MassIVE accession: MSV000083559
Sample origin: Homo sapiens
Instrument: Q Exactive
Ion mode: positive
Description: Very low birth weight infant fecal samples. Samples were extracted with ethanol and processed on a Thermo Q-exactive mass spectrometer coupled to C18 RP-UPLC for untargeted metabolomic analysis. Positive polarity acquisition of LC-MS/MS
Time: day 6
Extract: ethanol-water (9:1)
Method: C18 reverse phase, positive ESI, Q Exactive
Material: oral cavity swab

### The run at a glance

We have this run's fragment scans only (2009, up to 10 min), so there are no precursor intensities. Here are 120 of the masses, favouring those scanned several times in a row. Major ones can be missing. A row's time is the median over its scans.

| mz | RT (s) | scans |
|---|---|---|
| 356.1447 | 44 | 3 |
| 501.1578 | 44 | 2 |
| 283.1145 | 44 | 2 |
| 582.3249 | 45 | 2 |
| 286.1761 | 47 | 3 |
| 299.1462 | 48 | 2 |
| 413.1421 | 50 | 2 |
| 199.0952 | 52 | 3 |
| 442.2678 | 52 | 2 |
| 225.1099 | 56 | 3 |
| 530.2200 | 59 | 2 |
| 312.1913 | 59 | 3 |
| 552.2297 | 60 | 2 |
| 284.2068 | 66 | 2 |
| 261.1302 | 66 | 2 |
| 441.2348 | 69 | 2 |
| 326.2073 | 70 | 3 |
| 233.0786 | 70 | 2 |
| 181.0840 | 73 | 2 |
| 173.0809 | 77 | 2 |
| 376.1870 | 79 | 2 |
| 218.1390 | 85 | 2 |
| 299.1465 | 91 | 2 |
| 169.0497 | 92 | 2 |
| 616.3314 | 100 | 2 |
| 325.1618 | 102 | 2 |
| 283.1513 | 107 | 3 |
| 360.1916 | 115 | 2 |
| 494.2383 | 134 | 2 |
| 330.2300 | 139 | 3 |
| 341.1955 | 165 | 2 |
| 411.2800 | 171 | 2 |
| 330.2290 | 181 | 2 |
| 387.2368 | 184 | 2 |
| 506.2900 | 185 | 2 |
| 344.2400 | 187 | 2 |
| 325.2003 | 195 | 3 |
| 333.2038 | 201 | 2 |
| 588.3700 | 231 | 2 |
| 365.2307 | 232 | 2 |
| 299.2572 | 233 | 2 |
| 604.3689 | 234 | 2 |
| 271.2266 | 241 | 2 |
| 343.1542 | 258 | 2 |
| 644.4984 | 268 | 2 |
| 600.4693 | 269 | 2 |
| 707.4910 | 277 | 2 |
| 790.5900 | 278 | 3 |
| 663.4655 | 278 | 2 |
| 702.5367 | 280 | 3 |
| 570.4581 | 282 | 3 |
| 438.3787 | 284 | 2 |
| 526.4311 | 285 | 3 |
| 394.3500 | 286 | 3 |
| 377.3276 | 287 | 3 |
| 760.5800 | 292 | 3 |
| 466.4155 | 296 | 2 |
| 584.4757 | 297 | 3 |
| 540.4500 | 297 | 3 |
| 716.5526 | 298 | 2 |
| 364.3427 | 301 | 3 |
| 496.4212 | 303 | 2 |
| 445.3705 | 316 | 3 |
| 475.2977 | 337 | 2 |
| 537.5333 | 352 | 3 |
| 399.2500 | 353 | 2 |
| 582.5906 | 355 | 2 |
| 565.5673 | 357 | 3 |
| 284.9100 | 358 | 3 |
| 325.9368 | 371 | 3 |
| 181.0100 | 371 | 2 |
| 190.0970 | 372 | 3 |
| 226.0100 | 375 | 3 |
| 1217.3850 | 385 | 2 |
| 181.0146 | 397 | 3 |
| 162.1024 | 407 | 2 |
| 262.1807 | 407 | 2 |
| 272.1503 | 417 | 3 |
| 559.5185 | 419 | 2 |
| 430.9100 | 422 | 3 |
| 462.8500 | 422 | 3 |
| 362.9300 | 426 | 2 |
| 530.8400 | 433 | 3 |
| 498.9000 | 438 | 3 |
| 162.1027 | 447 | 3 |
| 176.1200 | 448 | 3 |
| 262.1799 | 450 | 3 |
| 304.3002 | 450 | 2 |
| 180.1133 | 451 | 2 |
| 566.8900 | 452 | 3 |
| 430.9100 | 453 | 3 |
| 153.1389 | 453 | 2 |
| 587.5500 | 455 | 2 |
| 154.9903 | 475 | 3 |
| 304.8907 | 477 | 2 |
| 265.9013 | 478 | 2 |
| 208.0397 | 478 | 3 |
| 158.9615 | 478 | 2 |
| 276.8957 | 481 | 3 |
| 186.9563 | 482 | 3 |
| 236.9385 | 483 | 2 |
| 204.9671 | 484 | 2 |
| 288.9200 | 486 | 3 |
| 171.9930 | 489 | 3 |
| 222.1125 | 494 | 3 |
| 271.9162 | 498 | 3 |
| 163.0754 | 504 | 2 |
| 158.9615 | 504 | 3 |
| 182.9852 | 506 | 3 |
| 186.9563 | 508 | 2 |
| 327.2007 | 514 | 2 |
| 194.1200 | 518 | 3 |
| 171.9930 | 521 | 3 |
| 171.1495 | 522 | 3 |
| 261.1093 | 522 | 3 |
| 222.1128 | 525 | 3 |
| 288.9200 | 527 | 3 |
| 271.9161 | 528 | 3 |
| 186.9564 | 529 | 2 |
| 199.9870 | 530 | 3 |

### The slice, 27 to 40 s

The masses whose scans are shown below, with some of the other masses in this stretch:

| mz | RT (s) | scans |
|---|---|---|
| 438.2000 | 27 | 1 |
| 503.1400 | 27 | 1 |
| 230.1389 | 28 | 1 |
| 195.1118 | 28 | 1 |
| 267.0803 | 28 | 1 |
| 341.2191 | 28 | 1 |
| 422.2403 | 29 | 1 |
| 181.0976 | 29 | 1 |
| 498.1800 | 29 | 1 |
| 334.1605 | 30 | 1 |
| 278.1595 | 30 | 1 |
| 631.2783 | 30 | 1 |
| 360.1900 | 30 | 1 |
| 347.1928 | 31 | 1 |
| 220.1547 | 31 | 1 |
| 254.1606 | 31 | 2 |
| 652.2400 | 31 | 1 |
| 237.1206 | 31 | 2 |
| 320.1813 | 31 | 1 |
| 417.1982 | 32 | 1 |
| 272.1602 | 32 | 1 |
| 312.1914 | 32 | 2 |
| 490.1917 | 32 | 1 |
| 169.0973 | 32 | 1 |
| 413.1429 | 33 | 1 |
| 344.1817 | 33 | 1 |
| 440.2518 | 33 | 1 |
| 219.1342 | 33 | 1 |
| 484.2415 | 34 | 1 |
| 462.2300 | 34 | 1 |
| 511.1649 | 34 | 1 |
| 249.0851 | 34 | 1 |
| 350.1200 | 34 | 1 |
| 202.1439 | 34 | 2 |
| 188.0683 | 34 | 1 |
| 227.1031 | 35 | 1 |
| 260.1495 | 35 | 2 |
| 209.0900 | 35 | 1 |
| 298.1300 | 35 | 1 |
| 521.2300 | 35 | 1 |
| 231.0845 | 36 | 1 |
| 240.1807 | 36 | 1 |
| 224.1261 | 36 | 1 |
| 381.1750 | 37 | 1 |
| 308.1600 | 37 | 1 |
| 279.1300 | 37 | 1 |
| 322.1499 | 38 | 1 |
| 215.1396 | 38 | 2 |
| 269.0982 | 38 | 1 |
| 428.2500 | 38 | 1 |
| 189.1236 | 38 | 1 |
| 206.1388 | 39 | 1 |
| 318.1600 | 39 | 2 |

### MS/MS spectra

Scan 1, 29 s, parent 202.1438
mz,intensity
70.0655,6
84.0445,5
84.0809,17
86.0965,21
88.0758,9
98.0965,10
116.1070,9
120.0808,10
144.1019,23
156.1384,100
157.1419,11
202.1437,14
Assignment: The ion is C10H20NO3+. Estimated probability 1.00. Likely class: Carboxylic acids and derivatives.
Annotated peaks:
70.0655: C4H8N+
84.0445: C4H6NO+
84.0809: C5H10N+
86.0965: C5H12N+
88.0758: C4H10NO+
98.0965: C6H12N+
116.1070: C6H14NO+ (loss of C4H6O2)
120.0808: C8H10N+
144.1019: C7H14NO2+ (loss of C3H6O)
156.1384: C9H18NO+ (loss of CH2O2)
202.1437: C10H20NO3+ precursor

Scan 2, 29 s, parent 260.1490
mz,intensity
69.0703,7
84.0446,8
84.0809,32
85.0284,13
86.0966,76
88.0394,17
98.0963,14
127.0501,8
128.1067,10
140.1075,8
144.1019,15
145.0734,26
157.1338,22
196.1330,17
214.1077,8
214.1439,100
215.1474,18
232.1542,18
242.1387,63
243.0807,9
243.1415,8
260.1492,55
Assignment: The ion is C12H22NO5+. Estimated probability 0.98. Likely class: Carboxylic acids and derivatives.
Annotated peaks:
69.0703: C5H9+
84.0446: C4H6NO+
84.0809: C5H10N+
85.0284: C4H5O2+
86.0966: C5H12N+
88.0394: C3H6NO2+
98.0963: C6H12N+
128.1067: C7H14NO+
140.1075: C8H14NO+
144.1019: C7H14NO2+
196.1330: C11H18NO2+ (loss of CH2O2 + H2O)
214.1077: C10H16NO4+ (loss of C2H6O)
214.1439: C11H20NO3+ (loss of CH2O2)
232.1542: C11H22NO4+ (loss of CO)
242.1387: C12H20NO4+ (loss of H2O)
260.1492: C12H22NO5+ precursor

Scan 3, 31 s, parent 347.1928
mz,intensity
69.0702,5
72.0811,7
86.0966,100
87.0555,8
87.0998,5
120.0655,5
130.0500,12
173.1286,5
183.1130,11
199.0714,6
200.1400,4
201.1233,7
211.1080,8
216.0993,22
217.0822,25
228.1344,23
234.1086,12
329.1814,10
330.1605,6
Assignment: [M+H]+ of C14H26N4O6; a weak lead is Ile-Asn-Thr, CCC(C)C(N)C(=O)NC(CC(N)=O)C(=O)NC(C(=O)O)C(C)O or something close to it. Estimated probability 0.52. Likely class: Polypeptides.
Annotated peaks:
69.0702: C5H9+
72.0811: C4H10N+
86.0966: C5H12N+
87.0555: C3H7N2O+
120.0655: C4H10NO3+
130.0500: C5H8NO3+
173.1286: C8H17N2O2+
183.1130: C9H15N2O2+
199.0714: C8H11N2O4+
200.1400: C9H18N3O2+
201.1233: C9H17N2O3+
211.1080: C10H15N2O3+
217.0822: C8H13N2O5+
228.1344: C10H18N3O3+
234.1086: C8H16N3O5+
329.1814: C14H25N4O5+ (loss of H2O)
Possible structures for C14H26N4O6 [M+H]+ (probability):
Ile-Asn-Thr, CCC(C)C(N)C(=O)NC(CC(N)=O)C(=O)NC(C(=O)O)C(C)O, p=0.42
Leu-Asn-Thr, CC(C)CC(N)C(=O)NC(CC(N)=O)C(=O)NC(C(=O)O)C(C)O, p=0.07
other, p=0.51

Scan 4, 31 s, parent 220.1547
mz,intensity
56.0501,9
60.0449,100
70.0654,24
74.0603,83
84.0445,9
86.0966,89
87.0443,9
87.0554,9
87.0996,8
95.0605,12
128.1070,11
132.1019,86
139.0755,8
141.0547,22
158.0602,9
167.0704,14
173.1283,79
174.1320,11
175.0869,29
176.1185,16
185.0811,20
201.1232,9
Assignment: Ion C10H22NO4+, likely [M+H]+ of C10H21NO4; structure open. Estimated probability 0.89.
Annotated peaks:
56.0501: C3H6N+
60.0449: C2H6NO+
70.0654: C4H8N+
74.0603: C3H8NO+
84.0445: C4H6NO+
86.0966: C5H12N+
87.0443: C4H7O2+
128.1070: C7H14NO+ (loss of C3H8O3)
132.1019: C6H14NO2+ (loss of C4H8O2)
139.0755: C8H11O2+

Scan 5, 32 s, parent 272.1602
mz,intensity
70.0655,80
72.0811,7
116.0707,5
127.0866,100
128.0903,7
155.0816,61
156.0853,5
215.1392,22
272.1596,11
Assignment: [M+H]+ of C12H21N3O4; a weak lead is Gly-Pro-Val, CC(C)C(NC(=O)C1CCCN1C(=O)CN)C(=O)O or something close to it. Estimated probability 0.68. Likely class: Polypeptides.
Annotated peaks:
70.0655: C4H8N+
72.0811: C4H10N+
116.0707: C5H10NO2+
127.0866: C6H11N2O+
155.0816: C7H11N2O2+
215.1392: C10H19N2O3+ (loss of C2H3NO)
272.1596: C12H22N3O4+ precursor

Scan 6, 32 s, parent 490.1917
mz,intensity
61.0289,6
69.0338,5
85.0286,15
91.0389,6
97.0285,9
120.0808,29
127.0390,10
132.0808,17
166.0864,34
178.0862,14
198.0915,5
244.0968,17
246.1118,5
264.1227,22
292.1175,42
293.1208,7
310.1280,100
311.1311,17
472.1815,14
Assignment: Ion C21H32NO12+, likely [M+H]+ of C21H31NO12; structure open. Estimated probability 0.99. Likely class: Carboxylic acids and derivatives.
Annotated peaks:
61.0289: C2H5O2+
69.0338: C4H5O+
85.0286: C4H5O2+
91.0389: C3H7O3+
97.0285: C5H5O2+
120.0808: C8H10N+
127.0390: C6H7O3+
132.0808: C9H10N+
166.0864: C9H12NO2+
178.0862: C10H12NO2+
198.0915: C13H12NO+
244.0968: C14H14NO3+
246.1118: C14H16NO3+
264.1227: C14H18NO4+
292.1175: C15H18NO5+
310.1280: C15H20NO6+
472.1815: C21H30NO11+ (loss of H2O)
Possible structures for C21H31NO12 [M+H]+ (probability):
O=C(O)C(Cc1ccccc1)NCC1(O)OCC(O)C(OC2OC(CO)C(O)C(O)C2O)C1O, p=0.24
O=C(O)C(Cc1ccccc1)NCC1(O)OC(CO)C(OC2OC(CO)C(O)C(O)C2O)C1O (in silico), p=0.06
other, p=0.70

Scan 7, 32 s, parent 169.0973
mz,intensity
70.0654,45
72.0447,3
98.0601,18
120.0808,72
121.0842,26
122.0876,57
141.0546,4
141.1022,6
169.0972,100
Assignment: Ion C8H13N2O2+, likely [M+H]+ of C8H12N2O2; structure open.

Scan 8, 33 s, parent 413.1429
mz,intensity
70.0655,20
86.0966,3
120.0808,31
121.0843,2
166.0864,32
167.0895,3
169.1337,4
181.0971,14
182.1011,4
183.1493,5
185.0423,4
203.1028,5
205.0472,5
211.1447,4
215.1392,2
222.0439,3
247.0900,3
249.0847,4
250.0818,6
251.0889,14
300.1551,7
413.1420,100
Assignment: Tentative composition C18H22N4NaO6+. Estimated probability 0.57.
Annotated peaks:
70.0655: C4H8N+
86.0966: C5H12N+
120.0808: C8H10N+
166.0864: C9H12NO2+
169.1337: C9H17N2O+
181.0971: C9H13N2O2+
183.1493: C10H19N2O+
203.1028: C8H15N2O4+
205.0472: C9H10NaO4+
215.1392: C10H19N2O3+
247.0900: C7H16N2NaO6+
250.0818: C11H12N3O4+
413.1420: C18H22N4NaO6+ precursor

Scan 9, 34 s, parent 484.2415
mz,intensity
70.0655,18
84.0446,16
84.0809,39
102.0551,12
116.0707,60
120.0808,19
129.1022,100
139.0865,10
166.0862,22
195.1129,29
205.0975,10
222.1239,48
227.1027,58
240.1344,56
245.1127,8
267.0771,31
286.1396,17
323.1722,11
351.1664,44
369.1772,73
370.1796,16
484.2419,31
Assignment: Ion C21H34N5O8+, likely [M+H]+ of C21H33N5O8; structure open. Estimated probability 0.84.
Annotated peaks:
70.0655: C4H8N+
84.0446: C4H6NO+
84.0809: C5H10N+
102.0551: C4H8NO2+
116.0707: C5H10NO2+
120.0808: C8H10N+
129.1022: C6H13N2O+
139.0865: C7H11N2O+
166.0862: C9H12NO2+
195.1129: C10H15N2O2+
205.0975: C11H13N2O2+
222.1239: C11H16N3O2+
227.1027: C10H15N2O4+
240.1344: C11H18N3O3+
245.1127: C10H17N2O5+
286.1396: C12H20N3O5+
351.1664: C16H23N4O5+
369.1772: C16H25N4O6+
484.2419: C21H34N5O8+ precursor
Possible structures (probability):
NCCCCC(NC(=O)C1CCC(=O)N1)C(=O)NC(CCC(=O)O)C(=O)N1CCCC1C(=O)O as [M+H]+ (in silico), p=0.07
NCCCCC(NC(=O)C(N)CCC(=O)O)C(=O)NC(CCC(=O)O)C(=O)N1CCCC1C(=O)O as [M+H-H2O]+ (in silico), p=0.05
other, p=0.88

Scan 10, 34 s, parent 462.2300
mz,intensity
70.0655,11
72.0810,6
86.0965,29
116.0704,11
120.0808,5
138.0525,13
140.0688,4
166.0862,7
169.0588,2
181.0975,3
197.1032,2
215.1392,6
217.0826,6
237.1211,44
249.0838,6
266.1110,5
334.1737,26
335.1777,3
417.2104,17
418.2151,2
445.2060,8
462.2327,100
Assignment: Ion C20H33N5NaO6+, likely [M+Na]+ of C20H33N5O6; structure open. This ion alone may not settle the call. Estimated probability 0.81.
Annotated peaks:
70.0655: C4H8N+
72.0810: C4H10N+
86.0965: C5H12N+
116.0704: C5H10NO2+
120.0808: C8H10N+
138.0525: C5H9NNaO2+
140.0688: C5H11NNaO2+
166.0862: C9H12NO2+
169.0588: C5H10N2NaO3+
181.0975: C9H13N2O2+
215.1392: C10H19N2O3+
237.1211: C10H18N2NaO3+
417.2104: C19H30N4NaO5+ (loss of CH3NO)
445.2060: C20H30N4NaO6+ (loss of NH3)
462.2327: C20H33N5NaO6+ precursor

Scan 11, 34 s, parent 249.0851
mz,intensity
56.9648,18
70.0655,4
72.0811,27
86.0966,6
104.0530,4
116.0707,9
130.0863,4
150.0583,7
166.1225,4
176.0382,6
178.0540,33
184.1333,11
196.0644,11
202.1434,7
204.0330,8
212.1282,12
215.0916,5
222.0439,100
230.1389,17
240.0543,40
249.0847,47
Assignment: The ion is C10H14N2NaO4+. This ion alone may not settle the call. Much of the strong signal is not assigned to this ion.

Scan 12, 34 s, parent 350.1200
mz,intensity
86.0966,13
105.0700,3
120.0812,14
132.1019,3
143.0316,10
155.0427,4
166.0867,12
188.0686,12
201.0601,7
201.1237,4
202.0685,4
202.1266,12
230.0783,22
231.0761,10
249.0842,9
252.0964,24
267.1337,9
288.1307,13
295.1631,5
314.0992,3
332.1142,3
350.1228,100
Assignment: Ion C15H21NNaO7+, likely [M+Na]+ of C15H21NO7; structure open. A better scan would help confirm this. Estimated probability 0.90.
Annotated peaks:
86.0966: C5H12N+
105.0700: C8H9+
120.0812: C8H10N+
132.1019: C6H14NO2+
143.0316: C4H8NaO4+
166.0867: C9H12NO2+
188.0686: C9H11NNaO2+
202.0685: C6H13NNaO5+
230.0783: C11H13NNaO3+
350.1228: C15H21NNaO7+ precursor

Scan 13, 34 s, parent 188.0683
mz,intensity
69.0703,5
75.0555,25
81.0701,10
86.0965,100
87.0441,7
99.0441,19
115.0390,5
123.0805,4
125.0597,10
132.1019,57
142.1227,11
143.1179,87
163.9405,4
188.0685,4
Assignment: Tentative composition C9H11NNaO2+. May be an in-source fragment. Much of the strong signal is not assigned to this ion.

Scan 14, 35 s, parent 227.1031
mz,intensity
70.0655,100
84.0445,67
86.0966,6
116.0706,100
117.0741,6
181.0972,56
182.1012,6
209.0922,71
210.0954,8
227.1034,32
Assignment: [M+H]+ of PyroGlu-Pro (C10H14N2O4); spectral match. O=C1CCC(C(=O)N2CCCC2C(=O)O)N1. Compound class: Carboxylic acids and derivatives.
Annotated peaks:
70.0655: C4H8N+ pyrrolinium (proline/pyrrolidine immonium)
84.0445: C4H6NO+ (piece *C1CCC(=O)N1)
86.0966: C5H12N+
116.0706: C5H10NO2+
181.0972: C9H13N2O2+ (loss of CH2O2)
209.0922: C10H13N2O3+ (loss of H2O)
227.1034: C10H15N2O4+ precursor

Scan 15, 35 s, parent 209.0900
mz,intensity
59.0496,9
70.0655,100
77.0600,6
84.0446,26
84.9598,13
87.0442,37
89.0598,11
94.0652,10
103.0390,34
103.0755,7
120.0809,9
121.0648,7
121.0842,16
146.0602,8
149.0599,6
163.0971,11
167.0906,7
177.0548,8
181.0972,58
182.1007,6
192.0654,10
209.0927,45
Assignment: Ion C10H13N2O3+, likely [M+H]+ of C10H12N2O3; structure open. Estimated probability 0.77.
Annotated peaks:
59.0496: C3H7O+
70.0655: C4H8N+
77.0600: C3H9O2+
84.0446: C4H6NO+
87.0442: C4H7O2+
89.0598: C4H9O2+
94.0652: C6H8N+
103.0390: C4H7O3+
120.0809: C8H10N+ (loss of C2H3NO3)
121.0648: C8H9O+ (loss of C2H4N2O2)
146.0602: C9H8NO+ (loss of CH5NO2)
149.0599: C9H9O2+ (loss of CH4N2O)
181.0972: C9H13N2O2+ (loss of CO)
192.0654: C10H10NO3+ (loss of NH3)
209.0927: C10H13N2O3+ precursor

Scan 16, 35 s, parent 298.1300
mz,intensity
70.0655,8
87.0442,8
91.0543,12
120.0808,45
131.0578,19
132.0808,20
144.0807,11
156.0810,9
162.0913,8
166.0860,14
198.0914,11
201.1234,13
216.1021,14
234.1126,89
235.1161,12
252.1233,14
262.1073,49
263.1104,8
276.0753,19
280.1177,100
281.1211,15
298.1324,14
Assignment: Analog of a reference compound (O=CC(NC(Cc1ccccc1)C(=O)O)C(O)C(O)C(O)CO); mass difference -30.0106, -CH2O. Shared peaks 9, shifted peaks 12. Formula C14H19NO6, [M+H]+. The link is tentative.
Annotated peaks:
87.0442: C4H7O2+
91.0543: C7H7+
120.0808: C8H10N+
132.0808: C9H10N+
144.0807: C10H10N+
156.0810: C11H10N+
162.0913: C10H12NO+
166.0860: C9H12NO2+
198.0914: C13H12NO+
216.1021: C13H14NO2+
234.1126: C13H16NO3+ (loss of CH2O2 + H2O)
252.1233: C13H18NO4+ (loss of CH2O2)
262.1073: C14H16NO4+ (loss of 2 H2O)
280.1177: C14H18NO5+ (loss of H2O)

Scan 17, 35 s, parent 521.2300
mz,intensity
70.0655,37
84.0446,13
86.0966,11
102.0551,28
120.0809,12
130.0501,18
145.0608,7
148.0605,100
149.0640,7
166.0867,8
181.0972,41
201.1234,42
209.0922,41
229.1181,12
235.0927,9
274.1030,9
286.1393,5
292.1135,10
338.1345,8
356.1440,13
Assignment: Small ions: 145.0608 C5H9N2O3+, 130.0501 C5H8NO3+, 120.0809 C8H10N+, 102.0551 C4H8NO2+, 86.0966 C5H12N+, 84.0446 C4H6NO+, 70.0655 C4H8N+. Possible markers: 70.0655 (proline immonium). Formula: undetermined. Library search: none.

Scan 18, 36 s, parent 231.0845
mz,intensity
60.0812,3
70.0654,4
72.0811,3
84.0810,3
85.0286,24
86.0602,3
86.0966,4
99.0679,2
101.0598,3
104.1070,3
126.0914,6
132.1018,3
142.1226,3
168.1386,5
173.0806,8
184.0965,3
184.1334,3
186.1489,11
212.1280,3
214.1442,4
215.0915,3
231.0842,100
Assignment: Small ions: 86.0602 C4H8NO+, 85.0286 C4H5O2+, 84.0810 C5H10N+, 72.0811 C4H10N+, 70.0654 C4H8N+, 60.0812 C3H10N+. Possible markers: 85.0286 (the acylcarnitine marker), 70.0654 (proline immonium). Formula: undetermined. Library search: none.

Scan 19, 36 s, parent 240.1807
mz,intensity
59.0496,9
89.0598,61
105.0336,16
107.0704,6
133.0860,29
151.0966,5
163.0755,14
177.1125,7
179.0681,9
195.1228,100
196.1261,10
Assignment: Likely 3,6,9,12-Tetraoxatetradecan-1-ol, CCOCCOCCOCCOCCO (C10H22O5, [M+NH4]+). Estimated probability 0.71. Likely class: Organooxygen compounds.
Annotated peaks:
59.0496: C3H7O+
89.0598: C4H9O2+
107.0704: C4H11O3+ (piece *OCCOCCO)
151.0966: C6H15O4+ (piece *OCCOCCOCCO)
177.1125: C8H17O4+
195.1228: C8H19O5+ (loss of C2H7N)
Possible structures for C10H22O5 [M+NH4]+ (probability):
3,6,9,12-Tetraoxatetradecan-1-ol, CCOCCOCCOCCOCCO, p=0.71
other, p=0.29

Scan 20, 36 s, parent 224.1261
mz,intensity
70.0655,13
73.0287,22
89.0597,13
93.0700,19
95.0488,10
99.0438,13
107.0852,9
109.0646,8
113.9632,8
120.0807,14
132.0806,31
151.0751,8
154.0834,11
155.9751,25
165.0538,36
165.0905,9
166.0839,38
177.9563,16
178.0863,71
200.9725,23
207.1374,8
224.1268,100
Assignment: Tentative composition C10H19NNaO3+. This ion alone may not settle the call. Estimated probability 0.65.
Annotated peaks:
70.0655: C4H8N+
73.0287: C3H5O2+
89.0597: C4H9O2+
93.0700: C7H9+
95.0488: C6H7O+
99.0438: C5H7O2+
107.0852: C8H11+
109.0646: C7H9O+
120.0807: C8H10N+
132.0806: C9H10N+
151.0751: C9H11O2+
154.0834: C6H13NNaO2+ (loss of C4H6O)
165.0905: C10H13O2+
166.0839: C7H13NNaO2+ (loss of C3H6O)
224.1268: C10H19NNaO3+ precursor

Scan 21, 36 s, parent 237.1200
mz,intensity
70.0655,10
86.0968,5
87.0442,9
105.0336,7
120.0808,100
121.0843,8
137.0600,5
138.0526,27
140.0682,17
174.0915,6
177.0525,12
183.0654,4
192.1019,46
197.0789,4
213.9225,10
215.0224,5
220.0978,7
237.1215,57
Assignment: Ion C10H18N2NaO3+, likely [M+Na]+ of C10H18N2O3; structure open. Estimated probability 0.84. Likely class: Carboxylic acids and derivatives. A better scan would help confirm this.
Annotated peaks:
70.0655: C4H8N+
86.0968: C5H12N+
87.0442: C4H7O2+
105.0336: C7H5O+
120.0808: C8H10N+
137.0600: C8H9O2+
138.0526: C5H9NNaO2+ (loss of C5H9NO)
140.0682: C5H11NNaO2+ (loss of C5H7NO)
177.0525: C8H10NaO3+ (loss of C2H8N2)
237.1215: C10H18N2NaO3+ precursor
Possible structures for C10H18N2O3 [M+Na]+ (probability):
H-Pro-Val-OH, CC(C)C(NC(=O)C1CCCN1)C(=O)O, p=0.08
Valylproline, CC(C)C(N)C(=O)N1CCCC1C(=O)O, p=0.07
other, p=0.85

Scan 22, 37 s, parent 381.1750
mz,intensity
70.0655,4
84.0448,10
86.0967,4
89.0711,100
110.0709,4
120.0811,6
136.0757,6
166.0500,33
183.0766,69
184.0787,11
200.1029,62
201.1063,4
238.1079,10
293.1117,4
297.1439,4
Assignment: [M+H]+ of C17H24N4O6; a weak lead is Ala-Gln-Tyr, CC(N)C(=O)NC(CCC(N)=O)C(=O)NC(Cc1ccc(O)cc1)C(=O)O or something close to it. Estimated probability 0.65. Likely class: Polypeptides.
Annotated peaks:
70.0655: C4H8N+
84.0448: C4H6NO+
86.0967: C5H12N+
89.0711: C3H9N2O+
110.0709: C5H8N3+
120.0811: C8H10N+
136.0757: C8H10NO+
166.0500: C8H8NO3+
183.0766: C8H11N2O3+
200.1029: C8H14N3O3+
238.1079: C12H16NO4+
293.1117: C14H17N2O5+ (loss of C3H8N2O)
297.1439: C14H21N2O5+ (loss of C3H4N2O)

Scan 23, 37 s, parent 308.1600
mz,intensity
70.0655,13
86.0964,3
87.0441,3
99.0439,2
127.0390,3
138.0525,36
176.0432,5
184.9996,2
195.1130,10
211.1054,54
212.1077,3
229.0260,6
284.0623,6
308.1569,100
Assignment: Ion C13H23N3NaO4+, likely [M+Na]+ of C13H23N3O4; structure open. Estimated probability 0.88. Likely class: Carboxylic acids and derivatives. This ion alone may not settle the call.
Annotated peaks:
70.0655: C4H8N+
86.0964: C5H12N+
87.0441: C4H7O2+
99.0439: C5H7O2+
127.0390: C6H7O3+
138.0525: C5H9NNaO2+
176.0432: C6H7N3NaO2+
195.1130: C10H15N2O2+
211.1054: C8H16N2NaO3+ (loss of C5H7NO)
308.1569: C13H23N3NaO4+ precursor

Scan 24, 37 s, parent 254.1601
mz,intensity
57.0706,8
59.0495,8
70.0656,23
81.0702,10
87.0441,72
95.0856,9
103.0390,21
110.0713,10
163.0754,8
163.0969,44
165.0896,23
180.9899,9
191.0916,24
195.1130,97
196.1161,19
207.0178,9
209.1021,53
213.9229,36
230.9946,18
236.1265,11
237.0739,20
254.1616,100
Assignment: Tentative composition C10H24NO6+. A better scan would help confirm this. Estimated probability 0.83.
Annotated peaks:
57.0706: C4H9+
59.0495: C3H7O+
81.0702: C6H9+
87.0441: C4H7O2+
95.0856: C7H11+
103.0390: C4H7O3+
163.0969: C7H15O4+ (loss of C3H9NO2)
191.0916: C8H15O5+
209.1021: C8H17O6+ (loss of C2H7N)
254.1616: C10H24NO6+ precursor

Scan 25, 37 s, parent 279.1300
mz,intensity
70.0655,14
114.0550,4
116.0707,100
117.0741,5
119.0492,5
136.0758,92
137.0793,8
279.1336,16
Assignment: Ranked ion formulas (unconfirmed): C9H19N4O6+ 0.86. If right, neutral C9H18N4O6, [M+H]+. Assuming C9H19N4O6+: assigned product ions: 136.0758 C8H10NO+, 116.0707 C5H10NO2+, 114.0550 C5H8NO2+, 70.0655 C4H8N+. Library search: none.

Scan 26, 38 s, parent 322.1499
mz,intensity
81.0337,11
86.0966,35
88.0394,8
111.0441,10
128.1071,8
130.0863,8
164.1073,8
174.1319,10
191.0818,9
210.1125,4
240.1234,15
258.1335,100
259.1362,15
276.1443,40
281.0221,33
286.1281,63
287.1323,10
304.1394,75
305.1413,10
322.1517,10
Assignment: Ion C13H24NO8+, likely [M+H]+ of C13H23NO8; structure open. Estimated probability 0.96. Likely class: Carboxylic acids and derivatives.
Annotated peaks:
81.0337: C5H5O+
86.0966: C5H12N+
88.0394: C3H6NO2+
111.0441: C6H7O2+
128.1071: C7H14NO+
130.0863: C6H12NO2+
164.1073: C10H14NO+
210.1125: C11H16NO3+
240.1234: C12H18NO4+
258.1335: C12H20NO5+ (loss of CH2O2 + H2O)
276.1443: C12H22NO6+ (loss of CH2O2)
286.1281: C13H20NO6+ (loss of 2 H2O)
304.1394: C13H22NO7+ (loss of H2O)
322.1517: C13H24NO8+ precursor

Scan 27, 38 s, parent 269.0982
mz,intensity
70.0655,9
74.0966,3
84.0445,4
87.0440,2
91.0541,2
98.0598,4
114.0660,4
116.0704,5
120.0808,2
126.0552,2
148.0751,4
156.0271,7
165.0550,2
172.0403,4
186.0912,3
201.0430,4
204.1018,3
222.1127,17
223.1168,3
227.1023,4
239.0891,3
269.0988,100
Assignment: Small ions: 91.0541 C7H7+, 87.0440 C4H7O2+. Formula: undetermined. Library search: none.

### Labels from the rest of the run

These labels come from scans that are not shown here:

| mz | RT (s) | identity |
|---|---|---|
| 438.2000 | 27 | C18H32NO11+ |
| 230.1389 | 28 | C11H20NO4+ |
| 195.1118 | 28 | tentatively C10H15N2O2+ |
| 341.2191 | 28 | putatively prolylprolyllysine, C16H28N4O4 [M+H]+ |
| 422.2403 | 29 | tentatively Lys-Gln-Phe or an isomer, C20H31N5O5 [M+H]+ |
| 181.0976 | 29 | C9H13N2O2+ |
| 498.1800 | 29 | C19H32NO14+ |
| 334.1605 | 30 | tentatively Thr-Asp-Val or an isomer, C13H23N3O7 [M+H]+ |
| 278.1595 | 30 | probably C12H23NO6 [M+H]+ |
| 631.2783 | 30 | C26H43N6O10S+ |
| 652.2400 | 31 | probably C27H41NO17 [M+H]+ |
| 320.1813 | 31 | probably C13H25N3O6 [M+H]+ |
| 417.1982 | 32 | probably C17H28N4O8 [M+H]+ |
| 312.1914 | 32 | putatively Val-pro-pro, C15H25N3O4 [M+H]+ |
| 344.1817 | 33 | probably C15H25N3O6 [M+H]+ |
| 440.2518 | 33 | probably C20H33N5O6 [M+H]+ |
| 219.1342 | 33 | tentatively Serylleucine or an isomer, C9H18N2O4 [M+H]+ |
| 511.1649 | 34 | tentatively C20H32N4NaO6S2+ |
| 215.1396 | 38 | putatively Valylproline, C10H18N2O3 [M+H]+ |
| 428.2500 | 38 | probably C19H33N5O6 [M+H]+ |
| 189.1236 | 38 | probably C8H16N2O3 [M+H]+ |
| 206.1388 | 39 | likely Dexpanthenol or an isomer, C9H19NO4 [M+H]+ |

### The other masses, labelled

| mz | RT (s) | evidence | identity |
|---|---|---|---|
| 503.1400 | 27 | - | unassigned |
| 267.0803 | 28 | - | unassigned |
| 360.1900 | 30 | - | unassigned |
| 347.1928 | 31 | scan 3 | tentatively Ile-Asn-Thr or an isomer, C14H26N4O6 [M+H]+ |
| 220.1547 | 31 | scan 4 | probably C10H21NO4 [M+H]+ |
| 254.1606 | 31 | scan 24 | tentatively C10H24NO6+ |
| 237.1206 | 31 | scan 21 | probably C10H18N2O3 [M+Na]+ |
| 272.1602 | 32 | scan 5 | tentatively Gly-Pro-Val or an isomer, C12H21N3O4 [M+H]+ |
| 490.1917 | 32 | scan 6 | probably C21H31NO12 [M+H]+ |
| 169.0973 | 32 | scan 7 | probably C8H12N2O2 [M+H]+ |
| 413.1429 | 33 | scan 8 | tentatively C18H22N4NaO6+ |
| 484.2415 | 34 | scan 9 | probably C21H33N5O8 [M+H]+ |
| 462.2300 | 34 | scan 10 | probably C20H33N5O6 [M+Na]+ |
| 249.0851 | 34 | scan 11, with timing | probably [M+Na]+ of the molecule that gives 227.1031 (putatively PyroGlu-Pro) |
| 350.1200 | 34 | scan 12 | probably C15H21NO7 [M+Na]+ |
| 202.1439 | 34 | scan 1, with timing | probably [M+H-H2O]+ of the molecule that gives 220.1547 (C10H21NO4) |
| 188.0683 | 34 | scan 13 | tentatively C9H11NNaO2+ (the spectrum may be mixed) |
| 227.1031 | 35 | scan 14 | putatively PyroGlu-Pro, C10H14N2O4 [M+H]+ |
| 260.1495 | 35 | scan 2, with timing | probably [M+H-H2O]+ of the molecule that gives 278.1595 (C12H23NO6) |
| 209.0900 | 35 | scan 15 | probably C10H12N2O3 [M+H]+ |
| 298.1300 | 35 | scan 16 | probably C14H19NO6 [M+H]+ |
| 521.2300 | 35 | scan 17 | unassigned |
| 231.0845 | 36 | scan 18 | unassigned |
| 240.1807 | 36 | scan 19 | likely 3,6,9,12-Tetraoxatetradecan-1-ol, C10H22O5 [M+NH4]+, usually a lab contaminant |
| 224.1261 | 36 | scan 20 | tentatively C10H19NNaO3+ |
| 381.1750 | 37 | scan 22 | tentatively Ala-Gln-Tyr or an isomer, C17H24N4O6 [M+H]+ |
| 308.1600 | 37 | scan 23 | probably C13H23N3O4 [M+Na]+ |
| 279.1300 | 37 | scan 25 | unassigned |
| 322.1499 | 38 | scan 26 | probably C13H23NO8 [M+H]+ |
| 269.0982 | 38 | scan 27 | unassigned |
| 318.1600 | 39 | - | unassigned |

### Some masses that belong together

- At 30 s, 2 masses probably come from one molecule, C12H23NO6: 278.1595 [M+H]+ and 260.1495 [M+H-H2O]+.
- At 31 s, 2 masses probably come from one molecule, C10H21NO4: 220.1547 [M+H]+ and 202.1439 [M+H-H2O]+.
- At 35 s, 2 masses probably come from one molecule, putatively PyroGlu-Pro (C10H14N2O4): 227.1031 [M+H]+ and 249.0851 [M+Na]+.